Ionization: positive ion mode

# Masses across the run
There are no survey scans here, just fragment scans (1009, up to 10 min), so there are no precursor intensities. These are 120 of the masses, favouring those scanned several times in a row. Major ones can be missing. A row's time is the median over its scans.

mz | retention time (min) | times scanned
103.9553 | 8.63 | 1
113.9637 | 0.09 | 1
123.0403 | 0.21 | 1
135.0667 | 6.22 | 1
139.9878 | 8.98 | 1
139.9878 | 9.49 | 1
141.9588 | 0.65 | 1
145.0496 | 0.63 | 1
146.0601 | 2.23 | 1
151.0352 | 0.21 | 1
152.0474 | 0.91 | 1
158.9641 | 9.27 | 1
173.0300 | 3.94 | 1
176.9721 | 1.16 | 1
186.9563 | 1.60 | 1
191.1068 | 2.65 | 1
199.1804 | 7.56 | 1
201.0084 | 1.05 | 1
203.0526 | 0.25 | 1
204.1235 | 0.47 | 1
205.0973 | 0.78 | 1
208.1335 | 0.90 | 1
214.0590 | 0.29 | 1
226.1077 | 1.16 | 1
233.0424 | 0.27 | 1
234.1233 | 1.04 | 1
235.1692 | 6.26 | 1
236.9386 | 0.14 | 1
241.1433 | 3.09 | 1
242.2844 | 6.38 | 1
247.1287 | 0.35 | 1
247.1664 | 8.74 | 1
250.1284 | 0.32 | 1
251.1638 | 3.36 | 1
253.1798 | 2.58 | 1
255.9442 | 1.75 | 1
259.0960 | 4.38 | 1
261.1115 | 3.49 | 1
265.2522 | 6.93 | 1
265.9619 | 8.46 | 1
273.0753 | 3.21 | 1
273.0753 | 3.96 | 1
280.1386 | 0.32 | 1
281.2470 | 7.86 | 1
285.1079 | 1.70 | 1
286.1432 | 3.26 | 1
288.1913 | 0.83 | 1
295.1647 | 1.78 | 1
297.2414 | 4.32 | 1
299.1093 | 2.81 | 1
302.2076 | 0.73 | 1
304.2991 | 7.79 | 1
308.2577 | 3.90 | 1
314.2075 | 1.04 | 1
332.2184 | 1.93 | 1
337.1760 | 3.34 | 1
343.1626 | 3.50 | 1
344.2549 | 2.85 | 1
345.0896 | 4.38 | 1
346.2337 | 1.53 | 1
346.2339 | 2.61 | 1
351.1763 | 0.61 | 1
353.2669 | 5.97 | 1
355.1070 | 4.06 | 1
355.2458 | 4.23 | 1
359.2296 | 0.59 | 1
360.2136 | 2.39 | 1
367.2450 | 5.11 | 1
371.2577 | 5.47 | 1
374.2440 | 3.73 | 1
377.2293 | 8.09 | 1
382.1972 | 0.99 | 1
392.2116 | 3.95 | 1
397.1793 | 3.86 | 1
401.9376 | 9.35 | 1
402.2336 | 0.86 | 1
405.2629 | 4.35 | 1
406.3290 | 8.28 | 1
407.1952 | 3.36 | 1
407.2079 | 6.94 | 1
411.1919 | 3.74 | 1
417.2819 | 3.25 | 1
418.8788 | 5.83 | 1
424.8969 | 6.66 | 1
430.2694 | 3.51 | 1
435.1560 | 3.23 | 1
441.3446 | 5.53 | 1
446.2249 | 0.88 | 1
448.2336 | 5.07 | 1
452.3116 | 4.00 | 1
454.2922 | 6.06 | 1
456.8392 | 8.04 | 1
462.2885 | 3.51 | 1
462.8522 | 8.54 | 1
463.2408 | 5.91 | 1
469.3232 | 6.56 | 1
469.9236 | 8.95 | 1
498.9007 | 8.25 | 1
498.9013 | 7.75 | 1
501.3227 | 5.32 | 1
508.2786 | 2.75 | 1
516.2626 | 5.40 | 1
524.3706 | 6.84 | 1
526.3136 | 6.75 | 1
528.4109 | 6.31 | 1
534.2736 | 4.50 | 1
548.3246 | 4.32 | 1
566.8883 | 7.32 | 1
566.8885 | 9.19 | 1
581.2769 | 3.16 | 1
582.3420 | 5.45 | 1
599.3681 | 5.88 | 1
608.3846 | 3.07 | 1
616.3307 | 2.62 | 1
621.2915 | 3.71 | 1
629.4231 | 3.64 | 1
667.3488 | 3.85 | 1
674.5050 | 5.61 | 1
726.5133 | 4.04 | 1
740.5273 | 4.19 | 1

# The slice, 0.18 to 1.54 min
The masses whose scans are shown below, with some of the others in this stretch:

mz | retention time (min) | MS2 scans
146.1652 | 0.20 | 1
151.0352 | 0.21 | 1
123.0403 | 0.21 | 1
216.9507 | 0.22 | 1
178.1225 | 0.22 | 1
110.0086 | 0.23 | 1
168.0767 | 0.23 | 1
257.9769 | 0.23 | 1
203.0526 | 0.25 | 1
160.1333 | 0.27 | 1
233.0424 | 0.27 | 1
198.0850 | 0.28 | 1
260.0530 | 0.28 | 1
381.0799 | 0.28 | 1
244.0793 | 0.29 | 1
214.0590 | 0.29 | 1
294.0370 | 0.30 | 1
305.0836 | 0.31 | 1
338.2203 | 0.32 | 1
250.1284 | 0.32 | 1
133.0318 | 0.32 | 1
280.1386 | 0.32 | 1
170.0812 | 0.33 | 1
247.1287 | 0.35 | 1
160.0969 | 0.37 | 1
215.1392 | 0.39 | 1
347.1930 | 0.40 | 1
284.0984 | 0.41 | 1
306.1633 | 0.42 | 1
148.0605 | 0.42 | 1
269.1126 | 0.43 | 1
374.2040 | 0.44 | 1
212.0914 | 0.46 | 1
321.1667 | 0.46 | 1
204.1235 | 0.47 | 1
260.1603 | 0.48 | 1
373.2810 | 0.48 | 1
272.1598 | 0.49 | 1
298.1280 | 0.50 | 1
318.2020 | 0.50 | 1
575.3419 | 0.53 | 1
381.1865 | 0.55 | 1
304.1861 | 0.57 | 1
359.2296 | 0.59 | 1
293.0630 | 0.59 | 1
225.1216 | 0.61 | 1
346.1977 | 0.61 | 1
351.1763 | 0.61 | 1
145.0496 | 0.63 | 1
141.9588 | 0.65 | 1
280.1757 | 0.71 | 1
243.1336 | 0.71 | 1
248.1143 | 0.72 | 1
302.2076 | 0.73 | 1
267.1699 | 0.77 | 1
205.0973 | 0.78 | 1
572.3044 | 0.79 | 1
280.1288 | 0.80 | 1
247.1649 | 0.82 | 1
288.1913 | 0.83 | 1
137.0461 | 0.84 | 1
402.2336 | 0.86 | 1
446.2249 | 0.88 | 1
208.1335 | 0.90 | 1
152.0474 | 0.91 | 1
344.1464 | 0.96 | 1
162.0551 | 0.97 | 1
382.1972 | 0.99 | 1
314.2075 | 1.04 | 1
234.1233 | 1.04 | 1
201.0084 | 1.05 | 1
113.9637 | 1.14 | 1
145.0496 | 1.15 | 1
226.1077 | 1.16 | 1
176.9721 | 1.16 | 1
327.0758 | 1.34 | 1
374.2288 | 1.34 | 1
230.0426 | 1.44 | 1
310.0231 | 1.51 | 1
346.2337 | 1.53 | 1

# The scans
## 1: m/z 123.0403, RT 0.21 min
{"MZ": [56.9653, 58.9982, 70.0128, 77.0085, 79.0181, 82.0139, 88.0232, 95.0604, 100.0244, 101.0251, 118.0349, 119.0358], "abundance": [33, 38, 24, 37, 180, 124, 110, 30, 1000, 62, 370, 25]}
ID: Likely magnesium adduct ion: MgC4H7N2O+. (p = 0.89)

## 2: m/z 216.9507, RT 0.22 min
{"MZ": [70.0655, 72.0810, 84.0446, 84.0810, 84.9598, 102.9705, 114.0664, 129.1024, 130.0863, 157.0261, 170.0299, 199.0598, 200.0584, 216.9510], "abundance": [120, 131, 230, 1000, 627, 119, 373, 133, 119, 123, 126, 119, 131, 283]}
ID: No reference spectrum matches. No formula scored well.

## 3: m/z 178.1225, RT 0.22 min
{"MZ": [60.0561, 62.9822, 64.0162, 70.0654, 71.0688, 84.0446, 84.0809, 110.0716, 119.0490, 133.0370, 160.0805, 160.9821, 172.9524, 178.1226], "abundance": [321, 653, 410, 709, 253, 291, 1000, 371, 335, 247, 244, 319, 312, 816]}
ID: Composition C11H16NO+; not identified further.

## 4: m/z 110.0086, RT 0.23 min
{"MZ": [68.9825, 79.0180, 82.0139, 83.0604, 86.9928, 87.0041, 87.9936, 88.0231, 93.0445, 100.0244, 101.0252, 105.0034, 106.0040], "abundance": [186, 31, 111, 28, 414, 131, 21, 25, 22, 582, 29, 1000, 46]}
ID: Likely magnesium adduct ion: MgC3H4NO2+. (p = 0.96)

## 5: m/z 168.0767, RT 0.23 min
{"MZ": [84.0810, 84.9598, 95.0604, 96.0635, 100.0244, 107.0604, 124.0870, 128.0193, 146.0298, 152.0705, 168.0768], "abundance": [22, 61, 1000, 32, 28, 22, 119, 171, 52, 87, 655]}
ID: Likely Spinacine, O=C(O)C1Cc2[nH]cnc2CN1 (C7H9N3O2, [M+H]+). (p = 0.86). Likely class: Carboxylic acids and derivatives.
Possible structures for C7H9N3O2 [M+H]+ (probability):
  Spinacine, O=C(O)C1Cc2[nH]cnc2CN1: 86%
  other: 14%
Peak formulas, by exact mass:
  m/z 95.0604 C5H7N2+
  m/z 124.0870 C6H10N3+
  m/z 168.0768 C7H10N3O2+ (precursor)

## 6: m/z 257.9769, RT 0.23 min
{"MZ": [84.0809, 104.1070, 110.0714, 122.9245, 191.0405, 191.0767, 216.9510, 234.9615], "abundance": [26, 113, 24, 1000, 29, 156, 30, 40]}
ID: Likely inorganic or metal-containing ion. (p = 0.80)

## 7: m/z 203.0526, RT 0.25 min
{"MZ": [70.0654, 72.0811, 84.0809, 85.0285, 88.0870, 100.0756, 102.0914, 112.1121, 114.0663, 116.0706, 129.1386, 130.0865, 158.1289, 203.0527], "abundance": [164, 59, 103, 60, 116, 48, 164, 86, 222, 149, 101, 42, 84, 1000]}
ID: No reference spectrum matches. No formula scored well.

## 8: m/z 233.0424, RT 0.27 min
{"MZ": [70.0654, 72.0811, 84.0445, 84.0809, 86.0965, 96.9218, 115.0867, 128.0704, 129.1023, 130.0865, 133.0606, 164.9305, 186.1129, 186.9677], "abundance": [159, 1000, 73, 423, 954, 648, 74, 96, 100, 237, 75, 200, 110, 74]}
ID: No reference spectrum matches. No formula scored well. Small ions: 84.0809 C5H10N+, 84.0445 C4H6NO+, 72.0811 C4H10N+, 70.0654 C4H8N+.

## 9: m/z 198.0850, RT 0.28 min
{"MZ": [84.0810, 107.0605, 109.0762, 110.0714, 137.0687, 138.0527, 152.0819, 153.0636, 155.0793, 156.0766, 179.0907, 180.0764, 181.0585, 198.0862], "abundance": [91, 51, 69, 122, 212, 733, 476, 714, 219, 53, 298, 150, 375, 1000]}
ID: Likely Citrulline, NC(=O)NCCCC(N)C(=O)O (C6H13N3O3, [M+Na]+). (p = 0.79).
Possible structures for C6H13N3O3 [M+Na]+ (probability):
  Citrulline, NC(=O)NCCCC(N)C(=O)O: 79%
  other: 21%
Peak formulas, by exact mass:
  m/z 84.0810 C5H10N+
  m/z 107.0605 C6H7N2+
  m/z 109.0762 C6H9N2+
  m/z 110.0714 C5H8N3+
  m/z 137.0687 C5H10N2NaO+
  m/z 138.0527 C5H9NNaO2+
  m/z 153.0636 C5H10N2NaO2+
  m/z 155.0793 C5H12N2NaO2+
  m/z 156.0766 C6H10N3O2+
  m/z 181.0585 C6H10N2NaO3+
  m/z 198.0862 C6H13N3NaO3+ (precursor)

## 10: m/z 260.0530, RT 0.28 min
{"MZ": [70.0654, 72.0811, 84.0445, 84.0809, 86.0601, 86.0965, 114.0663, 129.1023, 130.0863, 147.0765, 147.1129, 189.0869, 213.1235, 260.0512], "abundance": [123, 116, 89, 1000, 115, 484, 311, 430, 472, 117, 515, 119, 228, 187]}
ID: Ion formula probably C8H15KNO6+. This ion alone may not settle the call. (p = 0.64).
Peak formulas, by exact mass:
  m/z 70.0654 C4H8N+
  m/z 72.0811 C4H10N+
  m/z 84.0445 C4H6NO+
  m/z 84.0809 C5H10N+
  m/z 86.0601 C4H8NO+
  m/z 86.0965 C5H12N+
  m/z 130.0863 C6H12NO2+
  m/z 260.0512 C8H15KNO6+ (precursor)

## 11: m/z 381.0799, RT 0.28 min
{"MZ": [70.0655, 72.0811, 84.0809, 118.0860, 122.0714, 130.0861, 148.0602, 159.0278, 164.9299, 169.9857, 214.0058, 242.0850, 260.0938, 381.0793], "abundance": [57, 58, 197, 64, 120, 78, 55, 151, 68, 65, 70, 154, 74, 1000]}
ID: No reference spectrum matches. No formula scored well. Small ions: 118.0860 C5H12NO2+, 84.0809 C5H10N+, 72.0811 C4H10N+, 70.0655 C4H8N+.

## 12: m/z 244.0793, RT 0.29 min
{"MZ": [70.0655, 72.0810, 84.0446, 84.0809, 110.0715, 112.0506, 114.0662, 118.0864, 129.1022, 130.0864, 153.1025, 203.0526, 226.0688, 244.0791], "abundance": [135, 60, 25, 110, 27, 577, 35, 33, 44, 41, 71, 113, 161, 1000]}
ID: C8H15NNaO6+; most likely C8H15NO6 as [M+Na]+. No structure assigned.

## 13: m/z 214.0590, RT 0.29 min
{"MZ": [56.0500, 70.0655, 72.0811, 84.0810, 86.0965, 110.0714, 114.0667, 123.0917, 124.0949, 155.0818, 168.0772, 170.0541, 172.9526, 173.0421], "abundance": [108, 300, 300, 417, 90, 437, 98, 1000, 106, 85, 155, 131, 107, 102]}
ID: Appears at about the same time as scan 9, and the two masses fit one molecule, C6H13N3O3, as [M+Na]+ there and [M+K]+ here. That would make the ion C6H13KN3O3+.

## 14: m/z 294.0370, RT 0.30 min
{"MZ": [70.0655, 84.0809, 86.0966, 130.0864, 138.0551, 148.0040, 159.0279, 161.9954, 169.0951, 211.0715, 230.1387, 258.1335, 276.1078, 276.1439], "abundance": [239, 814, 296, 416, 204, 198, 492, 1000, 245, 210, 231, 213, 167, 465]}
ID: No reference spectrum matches. No formula scored well. Neutral losses: C5H8O4 to 161.9954. Small ions: 138.0551 C7H8NO2+, 130.0864 C6H12NO2+, 86.0966 C5H12N+, 84.0809 C5H10N+, 70.0655 C4H8N+.

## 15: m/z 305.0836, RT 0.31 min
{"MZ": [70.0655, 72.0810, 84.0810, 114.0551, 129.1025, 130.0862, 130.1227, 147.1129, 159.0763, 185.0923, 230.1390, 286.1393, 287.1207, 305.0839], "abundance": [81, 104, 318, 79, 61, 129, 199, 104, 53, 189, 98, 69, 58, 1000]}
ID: Ion formula probably C11H14N4NaO5+. This scan alone may not settle the call. (p = 0.72).
Peak formulas, by exact mass:
  m/z 70.0655 C4H8N+
  m/z 72.0810 C4H10N+
  m/z 84.0810 C5H10N+
  m/z 114.0551 C5H8NO2+
  m/z 130.0862 C6H12NO2+
  m/z 159.0763 C6H11N2O3+
  m/z 185.0923 C8H13N2O3+
  m/z 305.0839 C11H14N4NaO5+ (precursor)

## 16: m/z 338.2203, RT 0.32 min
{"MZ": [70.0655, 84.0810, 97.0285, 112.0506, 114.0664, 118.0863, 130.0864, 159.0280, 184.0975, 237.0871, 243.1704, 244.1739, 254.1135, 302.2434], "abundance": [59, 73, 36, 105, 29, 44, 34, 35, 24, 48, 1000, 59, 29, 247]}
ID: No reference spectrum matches. No formula scored well. Neutral losses: HCl to 302.2434. Small ions: 112.0506 C4H6N3O+, 84.0810 C5H10N+, 70.0655 C4H8N+.

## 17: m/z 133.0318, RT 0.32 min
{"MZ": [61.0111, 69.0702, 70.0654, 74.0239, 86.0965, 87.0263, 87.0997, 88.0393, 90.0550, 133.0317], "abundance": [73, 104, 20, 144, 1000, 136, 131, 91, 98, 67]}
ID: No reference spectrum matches. No formula scored well. Neutral losses: CH2O2 to 87.0263. Small ions: 69.0702 C5H9+.

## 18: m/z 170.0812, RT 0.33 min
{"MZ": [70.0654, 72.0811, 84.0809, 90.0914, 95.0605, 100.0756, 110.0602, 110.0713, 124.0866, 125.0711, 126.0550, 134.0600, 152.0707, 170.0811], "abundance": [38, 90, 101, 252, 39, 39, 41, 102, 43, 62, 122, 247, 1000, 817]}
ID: [M+H]+ of C8H11NO3; best candidate, uncertain: pyridoxine, Cc1ncc(CO)c(CO)c1O. (p = 0.67).
Possible structures for C8H11NO3 [M+H]+ (probability):
  pyridoxine, Cc1ncc(CO)c(CO)c1O: 67%
  other: 33%
Peak formulas, by exact mass:
  m/z 72.0811 C4H10N+
  m/z 84.0809 C5H10N+
  m/z 110.0602 C6H8NO+
  m/z 126.0550 C6H8NO2+
  m/z 134.0600 C8H8NO+
  m/z 152.0707 C8H10NO2+
  m/z 170.0811 C8H12NO3+ (precursor)

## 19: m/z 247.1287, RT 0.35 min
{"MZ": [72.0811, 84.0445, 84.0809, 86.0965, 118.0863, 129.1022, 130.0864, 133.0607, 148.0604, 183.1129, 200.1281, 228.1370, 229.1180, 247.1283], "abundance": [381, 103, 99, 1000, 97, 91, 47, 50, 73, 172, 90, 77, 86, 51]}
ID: C10H19N2O5+; most likely C10H18N2O5 as [M+H]+. No structure assigned. (p = 0.99). Likely class: Carboxylic acids and derivatives.
Possible structures for C10H18N2O5 [M+H]+ (probability):
  Ile-Asp, CCC(C)C(N)C(=O)NC(CC(=O)O)C(=O)O: 13%
  Leu-Asp, CC(C)CC(N)C(=O)NC(CC(=O)O)C(=O)O: 11%
  Asp-Ile, CCC(C)C(NC(=O)C(N)CC(=O)O)C(=O)O: 7%
  other: 69%
Peak formulas, by exact mass:
  m/z 72.0811 C4H10N+
  m/z 84.0445 C4H6NO+
  m/z 84.0809 C5H10N+
  m/z 86.0965 C5H12N+
  m/z 118.0863 C5H12NO2+
  m/z 129.1022 C6H13N2O+
  m/z 130.0864 C6H12NO2+
  m/z 133.0607 C4H9N2O3+
  m/z 148.0604 C5H10NO4+
  m/z 183.1129 C9H15N2O2+
  m/z 229.1180 C10H17N2O4+
  m/z 247.1283 C10H19N2O5+ (precursor)

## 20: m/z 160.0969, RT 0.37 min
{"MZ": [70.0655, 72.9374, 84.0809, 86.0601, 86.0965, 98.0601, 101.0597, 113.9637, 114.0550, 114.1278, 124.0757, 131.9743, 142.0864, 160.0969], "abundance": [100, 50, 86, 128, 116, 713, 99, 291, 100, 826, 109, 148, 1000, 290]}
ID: C7H14NO3+; most likely C7H13NO3 as [M+H]+. No structure assigned. (p = 0.94).
Possible structures for C7H13NO3 [M+H]+ (probability):
  1-(2,3-dihydroxypropyl)pyrrolidin-2-one, O=C1CCCN1CC(O)CO (in silico): 12%
  other: 88%
Peak formulas, by exact mass:
  m/z 70.0655 C4H8N+
  m/z 84.0809 C5H10N+
  m/z 86.0601 C4H8NO+
  m/z 86.0965 C5H12N+
  m/z 98.0601 C5H8NO+
  m/z 101.0597 C5H9O2+
  m/z 114.0550 C5H8NO2+
  m/z 124.0757 C7H10NO+
  m/z 142.0864 C7H12NO2+
  m/z 160.0969 C7H14NO3+ (precursor)

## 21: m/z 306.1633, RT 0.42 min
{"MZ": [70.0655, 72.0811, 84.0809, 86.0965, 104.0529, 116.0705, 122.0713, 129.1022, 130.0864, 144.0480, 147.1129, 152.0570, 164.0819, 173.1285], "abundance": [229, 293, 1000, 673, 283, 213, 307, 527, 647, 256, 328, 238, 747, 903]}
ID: C12H24N3O6+; most likely C12H23N3O6 as [M+H]+. No structure assigned. (p = 0.98).
Peak formulas, by exact mass:
  m/z 70.0655 C4H8N+
  m/z 72.0811 C4H10N+
  m/z 84.0809 C5H10N+
  m/z 86.0965 C5H12N+
  m/z 116.0705 C5H10NO2+
  m/z 122.0713 C6H8N3+
  m/z 129.1022 C6H13N2O+
  m/z 130.0864 C6H12NO2+
  m/z 147.1129 C6H15N2O2+
  m/z 164.0819 C8H10N3O+
  m/z 173.1285 C8H17N2O2+

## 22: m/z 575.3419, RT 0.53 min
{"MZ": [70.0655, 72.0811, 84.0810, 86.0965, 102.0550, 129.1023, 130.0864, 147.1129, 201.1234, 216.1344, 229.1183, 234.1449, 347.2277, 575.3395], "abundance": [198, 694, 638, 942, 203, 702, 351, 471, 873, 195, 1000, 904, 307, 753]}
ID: C25H47N6O9+; most likely C25H46N6O9 as [M+H]+. No structure assigned. (p = 1.00). Likely class: Carboxylic acids and derivatives.
Possible structures for C25H46N6O9 [M+H]+ (probability):
  CCC(C)C(NC(=O)C(CCC(=O)O)NC(=O)C(N)C(C)C)C(=O)NC(CO)C(=O)NC(CCCCN)C(=O)O (in silico): 13%
  other: 87%
Peak formulas, by exact mass:
  m/z 70.0655 C4H8N+
  m/z 72.0811 C4H10N+
  m/z 84.0810 C5H10N+
  m/z 86.0965 C5H12N+
  m/z 102.0550 C4H8NO2+
  m/z 129.1023 C6H13N2O+
  m/z 130.0864 C6H12NO2+
  m/z 147.1129 C6H15N2O2+
  m/z 201.1234 C9H17N2O3+
  m/z 216.1344 C9H18N3O3+
  m/z 229.1183 C10H17N2O4+
  m/z 234.1449 C9H20N3O4+
  m/z 347.2277 C15H31N4O5+
  m/z 575.3395 C25H47N6O9+ (precursor)

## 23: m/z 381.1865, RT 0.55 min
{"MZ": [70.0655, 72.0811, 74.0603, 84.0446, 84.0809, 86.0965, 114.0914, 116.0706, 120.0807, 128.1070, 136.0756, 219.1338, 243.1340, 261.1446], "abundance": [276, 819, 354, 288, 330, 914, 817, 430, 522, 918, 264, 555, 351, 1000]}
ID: C15H29N2O9+; most likely C15H28N2O9 as [M+H]+. No structure assigned. (p = 0.92).
Peak formulas, by exact mass:
  m/z 70.0655 C4H8N+
  m/z 72.0811 C4H10N+
  m/z 74.0603 C3H8NO+
  m/z 84.0446 C4H6NO+
  m/z 84.0809 C5H10N+
  m/z 86.0965 C5H12N+
  m/z 114.0914 C6H12NO+
  m/z 116.0706 C5H10NO2+
  m/z 120.0807 C8H10N+
  m/z 128.1070 C7H14NO+
  m/z 136.0756 C8H10NO+
  m/z 219.1338 C9H19N2O4+
  m/z 243.1340 C11H19N2O4+
  m/z 261.1446 C11H21N2O5+

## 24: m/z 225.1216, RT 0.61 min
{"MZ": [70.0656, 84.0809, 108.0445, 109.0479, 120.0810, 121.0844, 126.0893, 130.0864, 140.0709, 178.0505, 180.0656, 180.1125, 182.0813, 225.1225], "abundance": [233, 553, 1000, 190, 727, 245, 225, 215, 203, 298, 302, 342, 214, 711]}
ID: Composition C9H18N2NaO3+; not identified further. This ion alone may not settle the call. (p = 0.91).
Peak formulas, by exact mass:
  m/z 70.0656 C4H8N+
  m/z 84.0809 C5H10N+
  m/z 108.0445 C6H6NO+
  m/z 120.0810 C8H10N+
  m/z 126.0893 C5H13NNaO+
  m/z 130.0864 C6H12NO2+
  m/z 140.0709 C7H10NO2+
  m/z 225.1225 C9H18N2NaO3+ (precursor)

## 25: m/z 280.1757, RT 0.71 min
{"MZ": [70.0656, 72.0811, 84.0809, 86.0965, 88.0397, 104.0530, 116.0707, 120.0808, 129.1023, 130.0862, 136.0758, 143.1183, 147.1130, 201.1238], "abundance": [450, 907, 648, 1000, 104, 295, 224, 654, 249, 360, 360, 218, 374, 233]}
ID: Composition C12H26NO6+; not identified further. This ion alone may not settle the call. (p = 0.92).
Peak formulas, by exact mass:
  m/z 70.0656 C4H8N+
  m/z 72.0811 C4H10N+
  m/z 84.0809 C5H10N+
  m/z 86.0965 C5H12N+
  m/z 88.0397 C3H6NO2+
  m/z 116.0707 C5H10NO2+
  m/z 120.0808 C8H10N+
  m/z 130.0862 C6H12NO2+
  m/z 136.0758 C8H10NO+

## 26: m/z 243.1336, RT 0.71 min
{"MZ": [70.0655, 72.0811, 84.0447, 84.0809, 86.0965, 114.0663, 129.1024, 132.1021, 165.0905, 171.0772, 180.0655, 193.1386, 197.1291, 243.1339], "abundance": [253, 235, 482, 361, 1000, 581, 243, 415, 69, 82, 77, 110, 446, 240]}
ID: Composition C11H19N2O4+; not identified further. (p = 1.00). Likely class: Carboxylic acids and derivatives.
Peak formulas, by exact mass:
  m/z 70.0655 C4H8N+
  m/z 72.0811 C4H10N+
  m/z 84.0447 C4H6NO+
  m/z 84.0809 C5H10N+
  m/z 86.0965 C5H12N+
  m/z 129.1024 C6H13N2O+
  m/z 132.1021 C6H14NO2+
  m/z 165.0905 C10H13O2+
  m/z 171.0772 C7H11N2O3+
  m/z 180.0655 C9H10NO3+
  m/z 197.1291 C10H17N2O2+
  m/z 243.1339 C11H19N2O4+ (precursor)

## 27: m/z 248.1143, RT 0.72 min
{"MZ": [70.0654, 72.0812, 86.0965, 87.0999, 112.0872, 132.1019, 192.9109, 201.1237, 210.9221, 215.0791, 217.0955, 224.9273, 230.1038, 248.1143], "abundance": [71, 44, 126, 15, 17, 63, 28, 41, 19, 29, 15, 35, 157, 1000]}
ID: Ion formula probably C10H18NO6+. This scan alone may not settle the call. (p = 0.70).
Possible structures for C10H17NO6 [M+H]+ (probability):
  O=C(O)C1CCCN1C1OCC(O)C(O)C1O: 7%
  O=C(O)C1CCCN1C1OC(CO)C(O)C1O (in silico): 5%
  O=C(OC1C(CO)OC(O)C1O)C1CCCN1: 3%
  other: 85%
Peak formulas, by exact mass:
  m/z 70.0654 C4H8N+
  m/z 72.0812 C4H10N+
  m/z 86.0965 C5H12N+
  m/z 132.1019 C6H14NO2+
  m/z 215.0791 C9H13NO5+•
  m/z 248.1143 C10H18NO6+ (precursor)

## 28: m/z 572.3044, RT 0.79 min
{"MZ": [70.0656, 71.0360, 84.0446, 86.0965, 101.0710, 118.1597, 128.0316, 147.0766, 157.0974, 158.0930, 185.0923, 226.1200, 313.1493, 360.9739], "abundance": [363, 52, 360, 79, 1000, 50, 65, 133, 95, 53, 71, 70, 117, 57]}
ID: C24H42N7O9+; most likely C24H41N7O9 as [M+H]+. No structure assigned. (p = 0.93). Likely class: Polypeptides.
Peak formulas, by exact mass:
  m/z 70.0656 C4H8N+
  m/z 84.0446 C4H6NO+
  m/z 86.0965 C5H12N+
  m/z 101.0710 C4H9N2O+
  m/z 147.0766 C5H11N2O3+
  m/z 157.0974 C7H13N2O2+
  m/z 158.0930 C6H12N3O2+
  m/z 185.0923 C8H13N2O3+

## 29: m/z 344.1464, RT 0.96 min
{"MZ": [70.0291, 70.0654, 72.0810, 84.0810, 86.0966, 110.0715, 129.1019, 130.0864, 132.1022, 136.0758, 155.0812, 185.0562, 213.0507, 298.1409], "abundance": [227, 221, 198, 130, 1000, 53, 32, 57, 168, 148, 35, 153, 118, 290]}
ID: C14H22N3O7+; most likely C14H21N3O7 as [M+H]+. No structure assigned. (p = 0.85). Likely class: Carboxylic acids and derivatives.
Peak formulas, by exact mass:
  m/z 70.0291 C3H4NO+
  m/z 70.0654 C4H8N+
  m/z 72.0810 C4H10N+
  m/z 84.0810 C5H10N+
  m/z 86.0966 C5H12N+
  m/z 110.0715 C5H8N3+
  m/z 130.0864 C6H12NO2+
  m/z 132.1022 C6H14NO2+
  m/z 136.0758 C8H10NO+
  m/z 185.0562 C7H9N2O4+
  m/z 213.0507 C8H9N2O5+
  m/z 298.1409 C13H20N3O5+

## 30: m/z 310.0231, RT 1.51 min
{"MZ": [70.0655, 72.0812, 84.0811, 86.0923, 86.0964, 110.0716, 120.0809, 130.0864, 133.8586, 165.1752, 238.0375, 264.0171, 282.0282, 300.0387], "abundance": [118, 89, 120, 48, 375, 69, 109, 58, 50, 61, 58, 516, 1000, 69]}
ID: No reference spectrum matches. Ranked ion formulas (unconfirmed): C9H12NO9S+, score 0.41. Neutral losses: CO to 282.0282, CH2O2 to 264.0171. Small ions: 86.0964 C5H12N+, 84.0811 C5H10N+, 72.0812 C4H10N+, 70.0655 C4H8N+.

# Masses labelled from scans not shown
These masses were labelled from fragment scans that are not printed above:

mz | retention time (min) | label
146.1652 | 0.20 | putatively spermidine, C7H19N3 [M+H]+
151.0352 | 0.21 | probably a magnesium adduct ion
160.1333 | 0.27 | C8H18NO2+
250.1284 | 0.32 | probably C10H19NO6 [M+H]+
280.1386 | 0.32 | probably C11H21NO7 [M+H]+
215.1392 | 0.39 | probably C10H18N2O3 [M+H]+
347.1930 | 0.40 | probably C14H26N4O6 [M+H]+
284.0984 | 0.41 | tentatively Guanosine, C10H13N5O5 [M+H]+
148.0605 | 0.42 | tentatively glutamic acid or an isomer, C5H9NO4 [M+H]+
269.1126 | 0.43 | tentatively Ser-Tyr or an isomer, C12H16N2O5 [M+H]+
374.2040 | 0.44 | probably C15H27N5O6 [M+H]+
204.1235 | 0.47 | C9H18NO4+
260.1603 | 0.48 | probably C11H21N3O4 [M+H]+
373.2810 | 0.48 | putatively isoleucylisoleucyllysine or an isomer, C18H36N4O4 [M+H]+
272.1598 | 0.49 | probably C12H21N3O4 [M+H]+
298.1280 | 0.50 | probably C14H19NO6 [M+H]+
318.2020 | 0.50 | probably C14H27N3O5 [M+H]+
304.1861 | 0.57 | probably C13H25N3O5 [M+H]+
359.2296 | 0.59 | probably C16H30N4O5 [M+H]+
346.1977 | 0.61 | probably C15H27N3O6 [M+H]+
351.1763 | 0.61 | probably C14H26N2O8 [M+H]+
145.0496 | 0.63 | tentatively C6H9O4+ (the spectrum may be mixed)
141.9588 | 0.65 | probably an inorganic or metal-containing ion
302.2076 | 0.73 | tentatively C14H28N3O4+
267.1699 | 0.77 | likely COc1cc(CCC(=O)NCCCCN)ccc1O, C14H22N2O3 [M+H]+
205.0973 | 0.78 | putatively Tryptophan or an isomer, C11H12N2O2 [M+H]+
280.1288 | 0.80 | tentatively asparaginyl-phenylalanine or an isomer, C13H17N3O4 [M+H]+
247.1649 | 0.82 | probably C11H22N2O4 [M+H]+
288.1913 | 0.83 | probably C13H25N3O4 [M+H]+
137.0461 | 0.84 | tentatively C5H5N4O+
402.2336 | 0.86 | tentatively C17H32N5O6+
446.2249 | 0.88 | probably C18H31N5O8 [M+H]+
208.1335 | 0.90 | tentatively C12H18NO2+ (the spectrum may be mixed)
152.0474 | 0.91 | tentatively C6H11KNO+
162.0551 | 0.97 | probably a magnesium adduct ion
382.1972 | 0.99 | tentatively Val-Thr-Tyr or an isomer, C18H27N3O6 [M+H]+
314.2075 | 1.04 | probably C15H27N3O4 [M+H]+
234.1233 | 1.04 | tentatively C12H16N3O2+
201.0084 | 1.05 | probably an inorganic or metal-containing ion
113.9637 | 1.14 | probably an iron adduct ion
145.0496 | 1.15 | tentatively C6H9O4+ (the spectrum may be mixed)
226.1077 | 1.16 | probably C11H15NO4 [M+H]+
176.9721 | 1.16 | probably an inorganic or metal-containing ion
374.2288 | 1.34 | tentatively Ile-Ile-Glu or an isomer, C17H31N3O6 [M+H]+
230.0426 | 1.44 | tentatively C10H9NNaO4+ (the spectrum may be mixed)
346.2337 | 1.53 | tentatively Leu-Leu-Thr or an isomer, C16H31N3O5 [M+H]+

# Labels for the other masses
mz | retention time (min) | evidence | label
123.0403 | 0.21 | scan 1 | probably a magnesium adduct ion
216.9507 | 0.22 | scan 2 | unassigned
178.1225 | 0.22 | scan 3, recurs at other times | probably C11H16NO+ (perhaps background, or a peak's tail)
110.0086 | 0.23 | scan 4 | probably a magnesium adduct ion
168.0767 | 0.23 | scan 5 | likely Spinacine, C7H9N3O2 [M+H]+
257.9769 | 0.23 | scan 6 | probably an inorganic or metal-containing ion
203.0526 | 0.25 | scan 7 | unassigned
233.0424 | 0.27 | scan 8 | unassigned
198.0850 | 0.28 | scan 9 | likely Citrulline, C6H13N3O3 [M+Na]+
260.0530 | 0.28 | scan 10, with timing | probably [M+K]+ of the molecule that gives 244.0793 (C8H15NO6)
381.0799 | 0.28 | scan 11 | unassigned
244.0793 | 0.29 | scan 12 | probably C8H15NO6 [M+Na]+
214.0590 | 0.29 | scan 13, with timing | probably [M+K]+ of the molecule that gives 198.0850 (likely Citrulline)
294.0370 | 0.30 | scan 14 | unassigned
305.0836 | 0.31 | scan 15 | tentatively C11H14N4NaO5+
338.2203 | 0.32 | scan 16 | unassigned
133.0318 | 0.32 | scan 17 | unassigned
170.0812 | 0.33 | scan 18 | tentatively pyridoxine, C8H11NO3 [M+H]+
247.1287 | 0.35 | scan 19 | probably C10H18N2O5 [M+H]+
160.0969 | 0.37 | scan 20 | probably C7H13NO3 [M+H]+
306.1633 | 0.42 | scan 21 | probably C12H23N3O6 [M+H]+
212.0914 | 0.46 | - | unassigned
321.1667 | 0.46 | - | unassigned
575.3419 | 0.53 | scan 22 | probably C25H46N6O9 [M+H]+
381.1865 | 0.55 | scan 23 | probably C15H28N2O9 [M+H]+
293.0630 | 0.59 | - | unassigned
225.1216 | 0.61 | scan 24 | probably C9H18N2NaO3+
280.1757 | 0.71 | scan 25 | probably C12H26NO6+
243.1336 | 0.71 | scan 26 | C11H19N2O4+
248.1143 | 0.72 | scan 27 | tentatively C10H18NO6+
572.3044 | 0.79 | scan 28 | probably C24H41N7O9 [M+H]+
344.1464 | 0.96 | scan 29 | probably C14H21N3O7 [M+H]+
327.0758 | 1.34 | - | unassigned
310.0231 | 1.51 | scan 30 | unassigned

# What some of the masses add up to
- At 0.28 min, 2 masses probably come from one molecule, likely Citrulline (C6H13N3O3): 198.0850 [M+Na]+ and 214.0590 [M+K]+.
- At 0.29 min, 2 masses probably come from one molecule, C8H15NO6: 244.0793 [M+Na]+ and 260.0530 [M+K]+.